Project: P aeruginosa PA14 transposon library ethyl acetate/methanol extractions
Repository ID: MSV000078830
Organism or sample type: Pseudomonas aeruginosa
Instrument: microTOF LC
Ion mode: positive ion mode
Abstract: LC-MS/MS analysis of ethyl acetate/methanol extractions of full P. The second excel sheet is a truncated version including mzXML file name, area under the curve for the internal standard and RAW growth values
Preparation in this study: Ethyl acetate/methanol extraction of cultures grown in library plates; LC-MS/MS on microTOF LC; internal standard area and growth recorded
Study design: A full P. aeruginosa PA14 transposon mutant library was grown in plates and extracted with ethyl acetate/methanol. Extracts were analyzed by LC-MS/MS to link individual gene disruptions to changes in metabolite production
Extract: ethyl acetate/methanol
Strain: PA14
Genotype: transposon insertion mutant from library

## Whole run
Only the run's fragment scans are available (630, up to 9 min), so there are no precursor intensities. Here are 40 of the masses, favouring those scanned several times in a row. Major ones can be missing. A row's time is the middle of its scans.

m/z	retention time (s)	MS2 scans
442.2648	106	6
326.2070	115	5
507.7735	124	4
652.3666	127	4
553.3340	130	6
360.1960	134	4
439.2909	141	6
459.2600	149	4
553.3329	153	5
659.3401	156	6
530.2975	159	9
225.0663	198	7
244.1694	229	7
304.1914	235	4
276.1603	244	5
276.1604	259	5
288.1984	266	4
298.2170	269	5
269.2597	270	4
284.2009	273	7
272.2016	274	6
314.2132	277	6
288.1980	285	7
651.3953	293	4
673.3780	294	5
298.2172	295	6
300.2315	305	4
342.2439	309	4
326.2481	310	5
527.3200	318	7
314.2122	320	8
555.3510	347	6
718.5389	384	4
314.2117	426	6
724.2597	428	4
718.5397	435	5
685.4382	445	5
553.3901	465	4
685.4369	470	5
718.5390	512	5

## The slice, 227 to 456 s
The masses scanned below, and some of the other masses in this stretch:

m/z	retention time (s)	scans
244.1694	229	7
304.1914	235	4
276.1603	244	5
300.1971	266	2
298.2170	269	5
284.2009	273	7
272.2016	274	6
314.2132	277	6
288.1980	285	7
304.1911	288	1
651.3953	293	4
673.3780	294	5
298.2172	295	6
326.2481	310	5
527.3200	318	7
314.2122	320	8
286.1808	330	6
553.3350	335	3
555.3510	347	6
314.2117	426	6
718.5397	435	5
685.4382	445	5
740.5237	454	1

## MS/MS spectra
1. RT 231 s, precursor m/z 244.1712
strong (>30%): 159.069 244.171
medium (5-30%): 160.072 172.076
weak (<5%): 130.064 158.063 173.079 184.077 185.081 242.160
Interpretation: C16H21NO, seen as [M+H]+; assigned to HHQ, CCCCCCCc1cc(=O)c2ccccc2[nH]1. (p = 0.99).
Peak assignments:
  130.064 C9H8N+
  172.076 C11H10NO+ (*CCc1cc(=O)c2ccccc2[nH]1)
  244.171 C16H22NO+ precursor
Structure candidates for C16H21NO [M+H]+, most likely first:
  HHQ, CCCCCCCc1cc(=O)c2ccccc2[nH]1, p=0.99
  not listed, p=0.01

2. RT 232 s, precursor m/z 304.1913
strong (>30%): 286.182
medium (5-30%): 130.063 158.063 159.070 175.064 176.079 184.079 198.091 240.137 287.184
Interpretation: Composition C18H26NO3+; not identified further. (p = 1.00). Likely class: Quinolines and derivatives.
Peak assignments:
  240.137 C16H18NO+
  286.182 C18H24NO2+ (loss of H2O)

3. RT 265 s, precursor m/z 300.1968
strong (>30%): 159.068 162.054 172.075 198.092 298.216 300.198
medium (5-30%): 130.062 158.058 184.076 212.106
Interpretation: Ion C19H26NO2+, likely [M+H]+ of C19H25NO2; structure open. (p = 0.94). Likely class: Quinolines and derivatives.
Peak assignments:
  158.058 C10H8NO+
  162.054 C9H8NO2+
  172.075 C11H10NO+
  184.076 C12H10NO+
  198.092 C13H12NO+
  212.106 C14H14NO+ (loss of C5H12O)
  300.198 C19H26NO2+ precursor
Structure candidates for C19H25NO2 [M+H]+, most likely first:
  1-hydroxy-3-methyl-2-[(E)-non-2-enyl]quinolin-4-one, CCCCCCC=CCc1c(C)c(=O)c2ccccc2n1O, p=0.13
  CCCCCCCCC=Cc1cc(=O)c2ccccc2n1O (in silico), p=0.10
  not listed, p=0.77

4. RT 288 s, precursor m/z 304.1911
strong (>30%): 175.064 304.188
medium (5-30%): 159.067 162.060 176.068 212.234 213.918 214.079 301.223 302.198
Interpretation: Composition C18H26NO3+; not identified further. (p = 0.91)

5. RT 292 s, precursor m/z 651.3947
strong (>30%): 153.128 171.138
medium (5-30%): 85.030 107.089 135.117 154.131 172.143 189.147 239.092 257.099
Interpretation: Ion C32H59O13+, likely [M+H]+ of C32H58O13; structure open. (p = 0.97).
Peak assignments:
  135.117 C10H15+
  153.128 C10H17O+
  171.138 C10H19O2+
  189.147 C10H21O3+
  239.092 C12H15O5+
  257.099 C19H13O+
Structure candidates for C32H58O13 [M+H]+, most likely first:
  Rha-Rha-C10-C10, CCCCCCCC(CC(=O)O)OC(=O)CC(CCCCCCC)OC1OC(C)C(O)C(O)C1OC1OC(C)C(O)C(O)C1O, p=0.49
  CCCCCCCC(CC(=O)O)OC(=O)CC(CCCCCCC)OC1OC(C)C(O)C(OC2OC(C)C(O)C(O)C2O)C1O, p=0.10
  not listed, p=0.41

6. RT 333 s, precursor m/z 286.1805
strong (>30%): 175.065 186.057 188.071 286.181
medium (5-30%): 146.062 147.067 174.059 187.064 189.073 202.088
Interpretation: Ion C18H24NO2+, likely [M+H]+ of C18H23NO2; structure open. (p = 0.92).
Peak assignments:
  146.062 C9H8NO+
  186.057 C11H8NO2+
  188.071 C11H10NO2+ (loss of C7H14)
  202.088 C12H12NO2+ (loss of C6H12)
  286.181 C18H24NO2+ precursor

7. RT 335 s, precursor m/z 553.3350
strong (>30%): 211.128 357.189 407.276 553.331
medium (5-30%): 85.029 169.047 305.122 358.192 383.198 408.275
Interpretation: Ion C28H50NaO9+, likely [M+Na]+ of C28H50O9; structure open. (p = 0.94).
Peak assignments:
  85.029 C4H5O2+
  169.047 C6H10NaO4+
  211.128 C10H20NaO3+
  407.276 C22H40NaO5+
  553.331 C28H50NaO9+ precursor
Structure candidates for C28H50O9 [M+Na]+, most likely first:
  CCCCCCC=CCC(CC(=O)OC(CCCCCCC)CC(=O)O)OC1OC(C)C(O)C(O)C1O, p=0.12
  CCCCCCCC=CC(CC(=O)O)OC(=O)CC(CCCCCCC)OC1OC(C)C(O)C(O)C1O (in silico), p=0.11
  not listed, p=0.77

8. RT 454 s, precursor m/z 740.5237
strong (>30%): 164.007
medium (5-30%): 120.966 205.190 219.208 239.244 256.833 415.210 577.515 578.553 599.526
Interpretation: Ion formula probably C39H76NNaO8P+. (p = 0.59).
Peak assignments:
  164.007 C2H8NNaO4P+

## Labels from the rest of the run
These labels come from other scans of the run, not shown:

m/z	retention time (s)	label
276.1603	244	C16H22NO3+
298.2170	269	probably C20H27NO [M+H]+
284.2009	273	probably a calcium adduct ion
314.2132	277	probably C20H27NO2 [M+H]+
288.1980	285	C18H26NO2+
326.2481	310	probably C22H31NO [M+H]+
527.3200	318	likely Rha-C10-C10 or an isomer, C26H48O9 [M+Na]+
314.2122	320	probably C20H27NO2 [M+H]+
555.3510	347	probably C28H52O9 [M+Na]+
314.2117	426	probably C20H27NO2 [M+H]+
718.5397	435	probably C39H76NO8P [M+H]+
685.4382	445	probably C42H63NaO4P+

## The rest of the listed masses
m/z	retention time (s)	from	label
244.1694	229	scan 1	HHQ, C16H21NO [M+H]+
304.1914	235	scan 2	C18H26NO3+
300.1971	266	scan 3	probably C19H25NO2 [M+H]+
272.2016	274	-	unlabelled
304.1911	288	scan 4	C18H26NO3+
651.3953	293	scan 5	probably C32H58O13 [M+H]+
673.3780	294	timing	probably [M+Na]+ of the molecule that gives 651.3953 (C32H58O13)
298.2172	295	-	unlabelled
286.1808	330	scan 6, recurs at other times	probably C18H23NO2 [M+H]+ (perhaps background, or a peak's tail)
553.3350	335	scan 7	probably C28H50O9 [M+Na]+
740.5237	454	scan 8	tentatively C39H76NNaO8P+

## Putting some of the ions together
- At 293 s, 2 masses probably come from one molecule, C32H58O13: 651.3953 [M+H]+ and 673.3780 [M+Na]+.